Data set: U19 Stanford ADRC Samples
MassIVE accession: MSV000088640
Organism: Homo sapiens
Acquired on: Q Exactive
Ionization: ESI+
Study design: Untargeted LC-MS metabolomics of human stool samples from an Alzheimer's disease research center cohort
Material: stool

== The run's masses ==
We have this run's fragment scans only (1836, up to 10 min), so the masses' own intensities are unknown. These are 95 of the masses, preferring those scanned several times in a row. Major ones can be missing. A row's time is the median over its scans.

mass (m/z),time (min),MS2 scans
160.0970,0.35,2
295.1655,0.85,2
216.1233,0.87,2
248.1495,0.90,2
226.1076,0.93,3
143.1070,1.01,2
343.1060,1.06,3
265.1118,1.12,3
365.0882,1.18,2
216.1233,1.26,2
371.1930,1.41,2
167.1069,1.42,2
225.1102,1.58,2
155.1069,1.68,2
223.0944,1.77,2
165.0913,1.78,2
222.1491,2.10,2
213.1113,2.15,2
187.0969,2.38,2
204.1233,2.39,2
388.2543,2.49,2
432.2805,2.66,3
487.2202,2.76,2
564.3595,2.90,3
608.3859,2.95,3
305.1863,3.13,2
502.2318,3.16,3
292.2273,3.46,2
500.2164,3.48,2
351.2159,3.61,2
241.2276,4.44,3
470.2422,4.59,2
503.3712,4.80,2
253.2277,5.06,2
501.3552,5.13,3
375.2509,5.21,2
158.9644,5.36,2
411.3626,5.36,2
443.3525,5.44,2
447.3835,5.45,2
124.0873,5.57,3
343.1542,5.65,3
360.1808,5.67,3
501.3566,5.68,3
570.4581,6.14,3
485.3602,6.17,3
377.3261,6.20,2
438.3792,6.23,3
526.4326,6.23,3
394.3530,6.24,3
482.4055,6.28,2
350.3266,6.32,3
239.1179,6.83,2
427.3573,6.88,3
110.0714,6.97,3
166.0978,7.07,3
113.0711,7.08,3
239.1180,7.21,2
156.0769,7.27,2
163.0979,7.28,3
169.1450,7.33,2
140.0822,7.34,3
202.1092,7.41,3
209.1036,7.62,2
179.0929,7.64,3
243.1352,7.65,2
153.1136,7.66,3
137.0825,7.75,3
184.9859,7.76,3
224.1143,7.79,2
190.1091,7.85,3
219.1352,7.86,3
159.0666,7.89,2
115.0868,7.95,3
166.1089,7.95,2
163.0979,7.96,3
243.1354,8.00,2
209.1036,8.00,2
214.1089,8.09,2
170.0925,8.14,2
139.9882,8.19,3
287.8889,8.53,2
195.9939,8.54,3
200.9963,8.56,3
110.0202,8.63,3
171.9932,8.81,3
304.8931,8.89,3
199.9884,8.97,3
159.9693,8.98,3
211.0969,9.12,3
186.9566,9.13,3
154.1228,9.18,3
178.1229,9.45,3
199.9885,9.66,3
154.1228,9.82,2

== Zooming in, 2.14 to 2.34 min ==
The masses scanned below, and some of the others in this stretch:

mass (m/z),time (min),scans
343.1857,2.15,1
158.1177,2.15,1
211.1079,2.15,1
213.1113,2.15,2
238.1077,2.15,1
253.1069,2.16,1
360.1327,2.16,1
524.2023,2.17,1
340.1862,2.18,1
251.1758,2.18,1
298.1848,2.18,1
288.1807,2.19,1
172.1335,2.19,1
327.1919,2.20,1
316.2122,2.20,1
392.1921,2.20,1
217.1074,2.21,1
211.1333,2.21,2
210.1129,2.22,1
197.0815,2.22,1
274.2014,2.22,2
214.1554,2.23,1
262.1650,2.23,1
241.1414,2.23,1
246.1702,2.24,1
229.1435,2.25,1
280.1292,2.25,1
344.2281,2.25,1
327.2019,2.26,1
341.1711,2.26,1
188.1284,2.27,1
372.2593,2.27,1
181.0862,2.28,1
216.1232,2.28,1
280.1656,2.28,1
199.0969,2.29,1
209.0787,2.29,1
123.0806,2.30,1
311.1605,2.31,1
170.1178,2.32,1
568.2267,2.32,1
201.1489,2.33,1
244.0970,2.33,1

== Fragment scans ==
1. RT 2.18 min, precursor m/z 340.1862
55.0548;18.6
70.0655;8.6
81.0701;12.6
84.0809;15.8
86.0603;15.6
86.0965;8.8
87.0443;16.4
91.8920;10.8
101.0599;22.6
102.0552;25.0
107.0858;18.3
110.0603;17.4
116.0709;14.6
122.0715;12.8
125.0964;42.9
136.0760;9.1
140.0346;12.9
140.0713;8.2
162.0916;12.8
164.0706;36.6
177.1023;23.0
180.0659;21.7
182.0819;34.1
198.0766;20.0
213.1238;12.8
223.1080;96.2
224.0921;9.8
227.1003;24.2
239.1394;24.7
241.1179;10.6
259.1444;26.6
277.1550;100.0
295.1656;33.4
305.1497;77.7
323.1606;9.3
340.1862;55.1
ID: Tentative composition C16H26N3O5+. A better scan would help confirm this.
Peak formulas, by exact mass:
- 340.1862 C16H26N3O5+ (precursor)
- 323.1606 C16H23N2O5+ (NH3 lost)
- 305.1497 C16H21N2O4+ (H2O + NH3 lost)
- 295.1656 C15H23N2O4+ (CH3NO lost)
- 277.1550 C15H21N2O3+ (CH5NO2 lost)
- 259.1444 C15H19N2O2+
- 241.1179 C11H17N2O4+ (C5H9NO lost)
- 239.1394 C12H19N2O3+ (C4H7NO2 lost)
- 224.0921 C11H14NO4+ (C5H12N2O lost)
- 223.1080 C11H15N2O3+ (C5H11NO2 lost)
- 213.1238 C10H17N2O3+ (C6H9NO2 lost)
- 198.0766 C9H12NO4+ (C7H14N2O lost)
- 182.0819 C9H12NO3+ (C7H14N2O2 lost)
- 180.0659 C9H10NO3+ (C7H16N2O2 lost)
- 177.1023 C10H13N2O+ (C6H13NO4 lost)
- 164.0706 C9H10NO2+ (C7H16N2O3 lost)
- 162.0916 C10H12NO+ (C6H14N2O4 lost)
- 140.0713 C7H10NO2+
- 140.0346 C6H6NO3+
- 136.0760 C8H10NO+
- 125.0964 C8H13O+
- 122.0715 C6H8N3+
- 116.0709 C5H10NO2+
- 110.0603 C6H8NO+
- 107.0858 C8H11+
- 102.0552 C4H8NO2+
- 101.0599 C5H9O2+
- 87.0443 C4H7O2+
- 86.0965 C5H12N+
- 86.0603 C4H8NO+
- 84.0809 C5H10N+
- 81.0701 C6H9+
- 70.0655 C4H8N+
- 55.0548 C4H7+

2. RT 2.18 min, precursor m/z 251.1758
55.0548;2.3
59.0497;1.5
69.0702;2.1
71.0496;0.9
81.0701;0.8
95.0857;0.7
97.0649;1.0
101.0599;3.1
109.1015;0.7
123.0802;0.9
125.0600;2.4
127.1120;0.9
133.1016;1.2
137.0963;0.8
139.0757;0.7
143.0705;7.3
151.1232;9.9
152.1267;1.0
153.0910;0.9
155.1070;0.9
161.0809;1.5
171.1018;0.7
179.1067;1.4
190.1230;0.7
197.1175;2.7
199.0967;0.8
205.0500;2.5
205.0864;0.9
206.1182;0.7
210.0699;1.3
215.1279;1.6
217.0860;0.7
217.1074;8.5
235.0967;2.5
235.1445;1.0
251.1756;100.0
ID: Tentative composition C14H23N2O2+. A better scan would help confirm this.

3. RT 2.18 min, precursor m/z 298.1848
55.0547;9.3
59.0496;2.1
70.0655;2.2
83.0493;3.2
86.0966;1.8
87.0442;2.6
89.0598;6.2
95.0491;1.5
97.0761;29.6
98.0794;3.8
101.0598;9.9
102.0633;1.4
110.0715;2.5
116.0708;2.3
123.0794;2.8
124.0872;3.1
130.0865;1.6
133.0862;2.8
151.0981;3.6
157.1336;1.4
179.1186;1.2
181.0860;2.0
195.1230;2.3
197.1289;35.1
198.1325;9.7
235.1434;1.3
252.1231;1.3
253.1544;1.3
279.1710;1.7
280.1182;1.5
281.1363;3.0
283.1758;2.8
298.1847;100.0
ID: Tentative composition C15H25N2O4+. What was isolated is the M+1 isotope of that ion.

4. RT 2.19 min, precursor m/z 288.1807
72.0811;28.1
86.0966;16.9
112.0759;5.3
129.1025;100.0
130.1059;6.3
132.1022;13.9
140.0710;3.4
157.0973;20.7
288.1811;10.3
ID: Tentative composition C14H26NO5+. Possibly formed in the source. Some main peaks are unassigned, so the spectrum may be mixed.

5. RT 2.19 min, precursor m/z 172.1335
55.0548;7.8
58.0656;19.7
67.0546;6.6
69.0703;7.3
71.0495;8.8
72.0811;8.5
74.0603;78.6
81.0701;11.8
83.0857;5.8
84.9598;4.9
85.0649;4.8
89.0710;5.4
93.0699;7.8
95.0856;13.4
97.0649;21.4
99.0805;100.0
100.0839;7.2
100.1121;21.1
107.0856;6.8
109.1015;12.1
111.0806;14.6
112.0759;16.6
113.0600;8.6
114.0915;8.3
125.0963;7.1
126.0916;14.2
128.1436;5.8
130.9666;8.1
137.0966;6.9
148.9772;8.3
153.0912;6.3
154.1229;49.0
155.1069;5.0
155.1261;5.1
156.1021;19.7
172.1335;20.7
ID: The ion is C9H18NO2+.
Peak formulas, by exact mass:
- 172.1335 C9H18NO2+ (precursor)
- 156.1021 C8H14NO2+ (CH4 lost)
- 155.1069 C9H15O2+ (NH3 lost)
- 154.1229 C9H16NO+ (H2O lost)
- 137.0966 C9H13O+ (H2O + NH3 lost)
- 125.0963 C8H13O+ (CH5NO lost)
- 113.0600 C6H9O2+ (C3H9N lost)
- 111.0806 C7H11O+ (C2H7NO lost)
- 109.1015 C8H13+ (CH5NO2 lost)
- 107.0856 C8H11+
- 99.0805 C6H11O+ (C3H7NO lost)
- 97.0649 C6H9O+ (C3H9NO lost)
- 95.0856 C7H11+ (C2H7NO2 lost)
- 93.0699 C7H9+
- 85.0649 C5H9O+ (C4H9NO lost)
- 83.0857 C6H11+ (C3H7NO2 lost)
- 81.0701 C6H9+ (C3H9NO2 lost)
- 71.0495 C4H7O+ (C5H11NO lost)
- 69.0703 C5H9+ (C4H9NO2 lost)
- 67.0546 C5H7+ (C4H11NO2 lost)
- 55.0548 C4H7+ (C5H11NO2 lost)

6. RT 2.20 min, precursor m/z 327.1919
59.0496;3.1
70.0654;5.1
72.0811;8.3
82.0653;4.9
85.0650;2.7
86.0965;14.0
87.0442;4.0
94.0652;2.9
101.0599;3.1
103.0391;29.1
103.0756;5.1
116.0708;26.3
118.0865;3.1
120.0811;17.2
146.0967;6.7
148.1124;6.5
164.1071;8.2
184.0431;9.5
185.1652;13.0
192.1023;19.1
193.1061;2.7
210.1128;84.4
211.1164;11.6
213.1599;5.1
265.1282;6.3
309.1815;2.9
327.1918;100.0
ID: Tentative composition C16H27N2O5+.
Peak formulas, by exact mass:
- 327.1918 C16H27N2O5+ (precursor)
- 213.1599 C11H21N2O2+ (C5H6O3 lost)
- 210.1128 C11H16NO3+ (C5H11NO2 lost)
- 192.1023 C11H14NO2+ (C5H13NO3 lost)
- 185.1652 C10H21N2O+ (C6H6O4 lost)
- 164.1071 C10H14NO+ (C6H13NO4 lost)
- 148.1124 C10H14N+ (C6H13NO5 lost)
- 146.0967 C10H12N+ (C6H15NO5 lost)
- 120.0811 C8H10N+
- 116.0708 C5H10NO2+
- 103.0756 C5H11O2+
- 103.0391 C4H7O3+
- 87.0442 C4H7O2+
- 86.0965 C5H12N+
- 82.0653 C5H8N+
- 72.0811 C4H10N+
- 70.0654 C4H8N+

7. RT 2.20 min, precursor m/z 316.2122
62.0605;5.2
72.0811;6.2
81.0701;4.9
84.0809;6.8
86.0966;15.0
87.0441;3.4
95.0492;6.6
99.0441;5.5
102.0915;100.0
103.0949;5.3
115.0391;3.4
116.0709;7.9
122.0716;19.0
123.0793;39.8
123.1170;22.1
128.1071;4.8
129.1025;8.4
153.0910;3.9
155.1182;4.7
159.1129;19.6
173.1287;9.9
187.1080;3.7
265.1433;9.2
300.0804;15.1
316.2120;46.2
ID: Ion C16H30NO5+, likely [M+H]+ of C16H29NO5; structure open.
Peak formulas, by exact mass:
- 316.2120 C16H30NO5+ (precursor)
- 128.1071 C7H14NO+ (C9H16O4 lost)
- 123.1170 C9H15+ (C7H15NO5 lost)
- 116.0709 C5H10NO2+
- 102.0915 C5H12NO+
- 99.0441 C5H7O2+
- 95.0492 C6H7O+
- 86.0966 C5H12N+
- 84.0809 C5H10N+
- 81.0701 C6H9+
- 72.0811 C4H10N+
- 62.0605 C2H8NO+
Possible structures for C16H29NO5 [M+H]+ (probability):
- COC(=O)CCC(=O)OCCN1C(C)(C)CC(O)CC1(C)C (29%)
- something else (71%)

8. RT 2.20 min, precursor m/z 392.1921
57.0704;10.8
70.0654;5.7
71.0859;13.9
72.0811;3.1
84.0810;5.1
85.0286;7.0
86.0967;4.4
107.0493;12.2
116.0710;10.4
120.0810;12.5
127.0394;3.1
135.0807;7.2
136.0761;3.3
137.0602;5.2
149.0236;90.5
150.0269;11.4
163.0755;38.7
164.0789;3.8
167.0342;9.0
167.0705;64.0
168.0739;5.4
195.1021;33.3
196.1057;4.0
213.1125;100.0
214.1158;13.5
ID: [M+NH4]+ of C17H26O9; a weak lead is Dihydrosyringin, COc1cc(CCCO)cc(OC)c1OC1OC(CO)C(O)C(O)C1O or something close to it.
Peak formulas, by exact mass:
- 213.1125 C11H17O4+ (C6H13NO5 lost)
- 195.1021 C11H15O3+ (C6H15NO6 lost)
- 167.0705 C9H11O3+
- 167.0342 C8H7O4+
- 163.0755 C10H11O2+
- 149.0236 C8H5O3+
- 137.0602 C8H9O2+
- 135.0807 C9H11O+
- 107.0493 C7H7O+
- 85.0286 C4H5O2+
- 71.0859 C5H11+
- 57.0704 C4H9+
Possible structures for C17H26O9 [M+NH4]+ (probability):
- Dihydrosyringin, COc1cc(CCCO)cc(OC)c1OC1OC(CO)C(O)C(O)C1O (34%)
- something else (66%)

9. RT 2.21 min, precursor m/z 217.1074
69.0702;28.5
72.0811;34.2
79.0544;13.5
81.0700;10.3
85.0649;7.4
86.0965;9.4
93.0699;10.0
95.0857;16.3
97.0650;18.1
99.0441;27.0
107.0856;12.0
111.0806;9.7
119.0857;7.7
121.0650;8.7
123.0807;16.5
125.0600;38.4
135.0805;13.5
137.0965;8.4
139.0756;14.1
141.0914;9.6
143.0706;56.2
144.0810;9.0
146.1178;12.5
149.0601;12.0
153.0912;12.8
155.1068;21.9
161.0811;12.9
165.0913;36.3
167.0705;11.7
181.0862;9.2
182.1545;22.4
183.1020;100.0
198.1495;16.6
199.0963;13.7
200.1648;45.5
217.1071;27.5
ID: The ion is C10H17O5+.
Peak formulas, by exact mass:
- 217.1071 C10H17O5+ (precursor)
- 199.0963 C10H15O4+ (H2O lost)
- 181.0862 C10H13O3+ (2 H2O lost)
- 167.0705 C9H11O3+
- 161.0811 C7H13O4+ (C3H4O lost)
- 155.1068 C9H15O2+ (CH2O3 lost)
- 153.0912 C9H13O2+ (CH2O2 + H2O lost)
- 149.0601 C9H9O2+
- 143.0706 C7H11O3+ (C3H6O2 lost)
- 141.0914 C8H13O2+ (C2H4O3 lost)
- 139.0756 C8H11O2+ (C2H6O3 lost)
- 137.0965 C9H13O+ (CH4O4 lost)
- 135.0805 C9H11O+
- 125.0600 C7H9O2+ (C3H8O3 lost)
- 123.0807 C8H11O+ (C2H6O4 lost)
- 121.0650 C8H9O+
- 119.0857 C9H11+
- 111.0806 C7H11O+ (C3H6O4 lost)
- 107.0856 C8H11+ (C2H6O5 lost)
- 99.0441 C5H7O2+ (C5H10O3 lost)
- 97.0650 C6H9O+ (C4H8O4 lost)
- 95.0857 C7H11+ (C3H6O5 lost)
- 93.0699 C7H9+ (C3H8O5 lost)
- 85.0649 C5H9O+ (C5H8O4 lost)
- 81.0700 C6H9+ (C4H8O5 lost)
- 79.0544 C6H7+ (C4H10O5 lost)
- 69.0702 C5H9+ (C5H8O5 lost)

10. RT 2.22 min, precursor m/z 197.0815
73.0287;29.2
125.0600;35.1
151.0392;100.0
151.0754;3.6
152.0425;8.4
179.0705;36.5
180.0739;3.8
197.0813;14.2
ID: [M+H]+ of C10H12O4; best candidate, uncertain: beta-Hydroxypropiovanillone, COc1cc(C(=O)CCO)ccc1O.
Peak formulas, by exact mass:
- 197.0813 C10H13O4+ (precursor)
- 179.0705 C10H11O3+ (H2O lost)
- 151.0392 C8H7O3+ (C2H6O lost)
- 125.0600 C7H9O2+ (C3H4O2 lost)
- 73.0287 C3H5O2+ (C7H8O2 lost)
Possible structures for C10H12O4 [M+H]+ (probability):
- beta-Hydroxypropiovanillone, COc1cc(C(=O)CCO)ccc1O (57%)
- 3-hydroxy-1-(3-hydroxy-4-methoxyphenyl)propan-1-one, COc1ccc(C(=O)CCO)cc1O (3%)
- something else (40%)

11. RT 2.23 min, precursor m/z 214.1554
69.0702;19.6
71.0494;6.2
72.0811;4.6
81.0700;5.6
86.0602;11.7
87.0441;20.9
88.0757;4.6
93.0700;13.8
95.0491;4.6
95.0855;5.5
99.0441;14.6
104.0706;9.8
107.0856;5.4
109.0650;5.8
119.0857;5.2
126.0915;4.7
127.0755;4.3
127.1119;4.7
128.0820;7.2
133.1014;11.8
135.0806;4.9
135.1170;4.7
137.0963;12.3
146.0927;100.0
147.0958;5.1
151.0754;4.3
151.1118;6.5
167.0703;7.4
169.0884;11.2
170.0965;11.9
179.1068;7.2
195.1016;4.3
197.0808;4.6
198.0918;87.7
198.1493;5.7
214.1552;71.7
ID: Ion C10H20N3O2+, likely [M+H]+ of C10H19N3O2; structure open.
Peak formulas, by exact mass:
- 214.1552 C10H20N3O2+ (precursor)
- 146.0927 C5H12N3O2+ (C5H8 lost)
- 137.0963 C9H13O+ (CH7N3O lost)
- 135.0806 C9H11O+
- 128.0820 C5H10N3O+ (C5H10O lost)
- 127.1119 C8H15O+ (C2H5N3O lost)
- 127.0755 C7H11O2+ (C3H9N3 lost)
- 126.0915 C7H12NO+ (C3H8N2O lost)
- 119.0857 C9H11+
- 109.0650 C7H9O+ (C3H11N3O lost)
- 107.0856 C8H11+ (C2H9N3O2 lost)
- 104.0706 C4H10NO2+ (C6H10N2 lost)
- 99.0441 C5H7O2+ (C5H13N3 lost)
- 95.0855 C7H11+ (C3H9N3O2 lost)
- 95.0491 C6H7O+ (C4H13N3O lost)
- 93.0700 C7H9+ (C3H11N3O2 lost)
- 88.0757 C4H10NO+ (C6H10N2O lost)
- 87.0441 C4H7O2+ (C6H13N3 lost)
- 86.0602 C4H8NO+ (C6H12N2O lost)
- 81.0700 C6H9+ (C4H11N3O2 lost)
- 72.0811 C4H10N+ (C6H10N2O2 lost)
- 71.0494 C4H7O+ (C6H13N3O lost)
- 69.0702 C5H9+ (C5H11N3O2 lost)
Possible structures for C10H19N3O2 [M+H]+ (probability):
- N-(3-carboxypropyl)-N-(3-methyl-2-butenyl) guanidine, CC(C)=CCN(CCCC(=O)O)C(=N)N (12%)
- CC(C)=CCNC(N)=NCCCC(=O)O (6%)
- CC(C)=CCOC(=O)CCCN=C(N)N (in silico) (4%)
- something else (78%)

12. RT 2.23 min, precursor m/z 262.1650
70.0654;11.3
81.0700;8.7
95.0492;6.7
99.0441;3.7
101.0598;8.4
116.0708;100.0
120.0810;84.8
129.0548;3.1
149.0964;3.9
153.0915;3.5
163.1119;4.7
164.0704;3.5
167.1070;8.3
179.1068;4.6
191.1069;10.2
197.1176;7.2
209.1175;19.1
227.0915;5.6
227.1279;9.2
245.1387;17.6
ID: Tentative composition C12H24NO5+.
Peak formulas, by exact mass:
- 245.1387 C12H21O5+ (NH3 lost)
- 227.1279 C12H19O4+ (H2O + NH3 lost)
- 209.1175 C12H17O3+ (2 H2O + NH3 lost)
- 197.1176 C11H17O3+
- 191.1069 C12H15O2+
- 179.1068 C11H15O2+
- 167.1070 C10H15O2+
- 163.1119 C11H15O+
- 120.0810 C8H10N+
- 116.0708 C5H10NO2+ (C7H14O3 lost)
- 101.0598 C5H9O2+ (C7H15NO3 lost)
- 95.0492 C6H7O+
- 81.0700 C6H9+ (C6H15NO5 lost)
- 70.0654 C4H8N+ (C8H16O5 lost)

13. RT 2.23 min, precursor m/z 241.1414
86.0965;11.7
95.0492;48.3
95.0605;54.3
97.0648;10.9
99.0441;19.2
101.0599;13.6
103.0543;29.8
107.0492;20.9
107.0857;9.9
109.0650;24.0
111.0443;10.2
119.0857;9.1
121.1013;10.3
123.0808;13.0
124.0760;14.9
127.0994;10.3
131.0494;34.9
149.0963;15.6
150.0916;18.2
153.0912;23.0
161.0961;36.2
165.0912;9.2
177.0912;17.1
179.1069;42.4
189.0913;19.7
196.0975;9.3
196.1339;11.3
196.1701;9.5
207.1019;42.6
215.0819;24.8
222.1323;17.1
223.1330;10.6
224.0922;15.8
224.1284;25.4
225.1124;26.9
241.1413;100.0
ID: By mass alone: 101.0599 C5H9O2+, 95.0605 C5H7N2+, 86.0965 C5H12N+. Often a marker: 86.0965 (leucine or isoleucine immonium); isomers are possible. Formula: undetermined. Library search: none.

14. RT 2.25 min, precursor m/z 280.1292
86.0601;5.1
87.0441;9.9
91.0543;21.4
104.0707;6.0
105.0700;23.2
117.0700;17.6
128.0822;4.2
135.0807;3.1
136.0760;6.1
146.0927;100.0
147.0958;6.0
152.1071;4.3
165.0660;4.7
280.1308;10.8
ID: Ranked ion formulas (unconfirmed): C13H18N3O4+ 0.79. If right, neutral C13H17N3O4, [M+H]+. Assuming C13H18N3O4+: assigned ions: 165.0660 C8H9N2O2+, 152.1071 C9H14NO+, 146.0927 C5H12N3O2+, 136.0760 C8H10NO+, 128.0822 C5H10N3O+, 117.0700 C9H9+, 105.0700 C8H9+, 104.0707 C4H10NO2+, 91.0543 C7H7+, 87.0441 C4H7O2+, 86.0601 C4H8NO+. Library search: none.

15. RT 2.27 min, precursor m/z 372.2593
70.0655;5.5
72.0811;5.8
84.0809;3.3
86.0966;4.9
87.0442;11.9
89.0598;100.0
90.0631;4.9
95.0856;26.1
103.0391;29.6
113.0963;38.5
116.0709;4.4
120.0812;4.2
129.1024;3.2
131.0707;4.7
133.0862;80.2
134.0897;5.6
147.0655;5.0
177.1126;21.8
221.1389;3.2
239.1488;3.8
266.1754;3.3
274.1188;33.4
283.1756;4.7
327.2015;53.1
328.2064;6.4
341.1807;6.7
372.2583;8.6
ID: Ion C16H38NO8+, likely [M+NH4]+ of C16H34O8; structure open. Likely class: Organooxygen compounds.
Peak formulas, by exact mass:
- 372.2583 C16H38NO8+ (precursor)
- 327.2015 C14H31O8+ (C2H7N lost)
- 283.1756 C12H27O7+ (C4H11NO lost)
- 177.1126 C8H17O4+
- 147.0655 C6H11O4+
- 133.0862 C6H13O3+
- 131.0707 C6H11O3+
- 113.0963 C7H13O+
- 103.0391 C4H7O3+
- 95.0856 C7H11+
- 89.0598 C4H9O2+
- 87.0442 C4H7O2+

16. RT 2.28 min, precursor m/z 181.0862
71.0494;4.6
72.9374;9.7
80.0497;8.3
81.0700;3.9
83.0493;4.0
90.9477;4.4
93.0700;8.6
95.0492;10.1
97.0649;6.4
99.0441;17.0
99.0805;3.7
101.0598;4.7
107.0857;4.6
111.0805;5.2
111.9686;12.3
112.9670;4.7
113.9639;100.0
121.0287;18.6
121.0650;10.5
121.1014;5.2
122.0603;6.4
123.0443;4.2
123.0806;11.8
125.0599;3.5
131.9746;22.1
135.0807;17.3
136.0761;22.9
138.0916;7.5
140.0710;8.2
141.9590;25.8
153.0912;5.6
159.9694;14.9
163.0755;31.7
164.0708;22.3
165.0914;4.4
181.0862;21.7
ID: Tentative composition C10H13O3+. Some main peaks are unassigned, so the spectrum may be mixed.

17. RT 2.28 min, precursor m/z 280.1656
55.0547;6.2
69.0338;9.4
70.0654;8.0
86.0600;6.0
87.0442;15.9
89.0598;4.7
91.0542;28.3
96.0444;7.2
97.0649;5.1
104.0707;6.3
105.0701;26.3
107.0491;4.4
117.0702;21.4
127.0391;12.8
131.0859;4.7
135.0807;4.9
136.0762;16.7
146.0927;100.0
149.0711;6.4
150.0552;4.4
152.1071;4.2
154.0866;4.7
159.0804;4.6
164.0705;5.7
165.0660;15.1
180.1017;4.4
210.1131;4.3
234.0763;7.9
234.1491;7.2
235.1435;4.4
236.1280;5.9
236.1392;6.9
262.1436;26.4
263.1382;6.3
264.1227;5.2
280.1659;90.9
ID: Ion C14H22N3O3+, likely [M+H]+ of C14H21N3O3; structure open.
Peak formulas, by exact mass:
- 280.1659 C14H22N3O3+ (precursor)
- 236.1392 C12H18N3O2+ (C2H4O lost)
- 236.1280 C13H18NO3+ (CH4N2 lost)
- 210.1131 C11H16NO3+ (C3H6N2 lost)
- 180.1017 C10H14NO2+ (C4H8N2O lost)
- 165.0660 C8H9N2O2+ (C6H13NO lost)
- 164.0705 C9H10NO2+ (C5H12N2O lost)
- 159.0804 C11H11O+ (C3H11N3O2 lost)
- 154.0866 C8H12NO2+ (C6H10N2O lost)
- 152.1071 C9H14NO+ (C5H8N2O2 lost)
- 150.0552 C8H8NO2+ (C6H14N2O lost)
- 149.0711 C8H9N2O+ (C6H13NO2 lost)
- 146.0927 C5H12N3O2+ (C9H10O lost)
- 136.0762 C8H10NO+ (C6H12N2O2 lost)
- 135.0807 C9H11O+ (C5H11N3O2 lost)
- 131.0859 C10H11+ (C4H11N3O3 lost)
- 127.0391 C6H7O3+ (C8H15N3 lost)
- 117.0702 C9H9+ (C5H13N3O3 lost)
- 107.0491 C7H7O+ (C7H15N3O2 lost)
- 105.0701 C8H9+ (C6H13N3O3 lost)
- 104.0707 C4H10NO2+ (C10H12N2O lost)
- 97.0649 C6H9O+ (C8H13N3O2 lost)
- 96.0444 C5H6NO+ (C9H16N2O2 lost)
- 91.0542 C7H7+ (C7H15N3O3 lost)
- 87.0442 C4H7O2+ (C10H15N3O lost)
- 86.0600 C4H8NO+ (C10H14N2O2 lost)
- 70.0654 C4H8N+
- 69.0338 C4H5O+
- 55.0547 C4H7+

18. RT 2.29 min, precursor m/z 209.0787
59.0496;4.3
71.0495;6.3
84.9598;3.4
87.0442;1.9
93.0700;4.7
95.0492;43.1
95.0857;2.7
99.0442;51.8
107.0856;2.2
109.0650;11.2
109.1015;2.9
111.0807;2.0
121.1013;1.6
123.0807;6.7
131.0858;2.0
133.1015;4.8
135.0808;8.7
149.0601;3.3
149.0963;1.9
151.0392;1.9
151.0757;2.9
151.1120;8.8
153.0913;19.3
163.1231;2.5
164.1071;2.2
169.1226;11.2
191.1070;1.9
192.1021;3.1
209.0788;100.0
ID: By mass alone: 123.0807 C8H11O+, 109.1015 C8H13+, 109.0650 C7H9O+, 99.0442 C5H7O2+, 95.0857 C7H11+, 95.0492 C6H7O+, 93.0700 C7H9+, 71.0495 C4H7O+, 59.0496 C3H7O+. Formula: undetermined. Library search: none.

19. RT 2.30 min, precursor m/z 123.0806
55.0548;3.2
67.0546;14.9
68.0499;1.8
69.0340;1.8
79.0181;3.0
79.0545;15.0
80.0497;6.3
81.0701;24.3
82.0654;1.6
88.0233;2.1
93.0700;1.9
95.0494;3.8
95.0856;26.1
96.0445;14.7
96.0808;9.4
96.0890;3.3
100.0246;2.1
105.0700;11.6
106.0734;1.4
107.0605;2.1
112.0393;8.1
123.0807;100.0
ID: Ion C8H11O+, likely [M+H]+ of C8H10O; structure open.
Peak formulas, by exact mass:
- 123.0807 C8H11O+ (precursor)
- 105.0700 C8H9+ (H2O lost)
- 95.0856 C7H11+ (CO lost)
- 95.0494 C6H7O+ (C2H4 lost)
- 93.0700 C7H9+ (CH2O lost)
- 81.0701 C6H9+ (C2H2O lost)
- 79.0545 C6H7+ (C2H4O lost)
- 79.0181 C5H3O+ (C3H8 lost)
- 69.0340 C4H5O+ (C4H6 lost)
- 67.0546 C5H7+ (C3H4O lost)
- 55.0548 C4H7+ (C4H4O lost)

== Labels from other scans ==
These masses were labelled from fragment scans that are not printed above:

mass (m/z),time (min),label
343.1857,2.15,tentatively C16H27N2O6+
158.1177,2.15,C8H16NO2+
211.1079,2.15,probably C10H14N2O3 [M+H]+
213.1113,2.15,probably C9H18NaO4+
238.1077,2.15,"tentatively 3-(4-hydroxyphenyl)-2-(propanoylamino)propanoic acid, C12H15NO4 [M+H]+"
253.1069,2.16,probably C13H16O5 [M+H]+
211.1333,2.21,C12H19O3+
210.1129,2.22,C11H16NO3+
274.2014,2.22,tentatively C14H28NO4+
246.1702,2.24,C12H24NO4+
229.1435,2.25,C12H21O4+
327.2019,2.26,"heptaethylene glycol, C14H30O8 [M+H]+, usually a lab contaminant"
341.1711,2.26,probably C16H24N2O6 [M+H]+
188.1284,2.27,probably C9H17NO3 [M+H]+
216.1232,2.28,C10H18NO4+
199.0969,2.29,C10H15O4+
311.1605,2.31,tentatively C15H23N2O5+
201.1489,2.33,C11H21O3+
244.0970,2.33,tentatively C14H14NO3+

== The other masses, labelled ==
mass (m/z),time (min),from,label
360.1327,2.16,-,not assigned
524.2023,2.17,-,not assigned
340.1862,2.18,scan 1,tentatively C16H26N3O5+
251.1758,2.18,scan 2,tentatively C14H23N2O2+
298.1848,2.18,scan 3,perhaps an isotope peak of C15H25N2O4+
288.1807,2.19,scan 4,tentatively C14H26NO5+ (the spectrum may be mixed)
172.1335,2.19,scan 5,C9H18NO2+
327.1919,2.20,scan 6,tentatively C16H27N2O5+
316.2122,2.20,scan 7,probably C16H29NO5 [M+H]+
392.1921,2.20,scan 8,"tentatively Dihydrosyringin or an isomer, C17H26O9 [M+NH4]+"
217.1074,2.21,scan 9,C10H17O5+
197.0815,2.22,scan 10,"tentatively beta-Hydroxypropiovanillone, C10H12O4 [M+H]+"
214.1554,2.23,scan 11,probably C10H19N3O2 [M+H]+
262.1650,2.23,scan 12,tentatively C12H24NO5+
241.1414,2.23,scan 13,not assigned
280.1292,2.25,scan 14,not assigned
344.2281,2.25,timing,"probably [M+NH4]+ of the molecule that gives 327.2019 (heptaethylene glycol), usually a lab contaminant"
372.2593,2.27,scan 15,"probably C16H34O8 [M+NH4]+, in a PEG-type series, so probably a contaminant"
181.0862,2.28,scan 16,tentatively C10H13O3+ (the spectrum may be mixed)
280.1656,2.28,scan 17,probably C14H21N3O3 [M+H]+
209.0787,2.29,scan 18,not assigned
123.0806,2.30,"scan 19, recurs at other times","probably C8H10O [M+H]+ (perhaps background, or a peak's tail)"
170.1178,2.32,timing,probably [M+H-H2O]+ of the molecule that gives 188.1284 (C9H17NO3)
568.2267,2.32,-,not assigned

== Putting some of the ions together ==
- At 2.26 min, 2 masses probably come from one molecule, heptaethylene glycol (C14H30O8), usually a lab contaminant: 327.2019 [M+H]+ and 344.2281 [M+NH4]+.
- At 2.27 min, 2 masses probably come from one molecule, C9H17NO3: 188.1284 [M+H]+ and 170.1178 [M+H-H2O]+.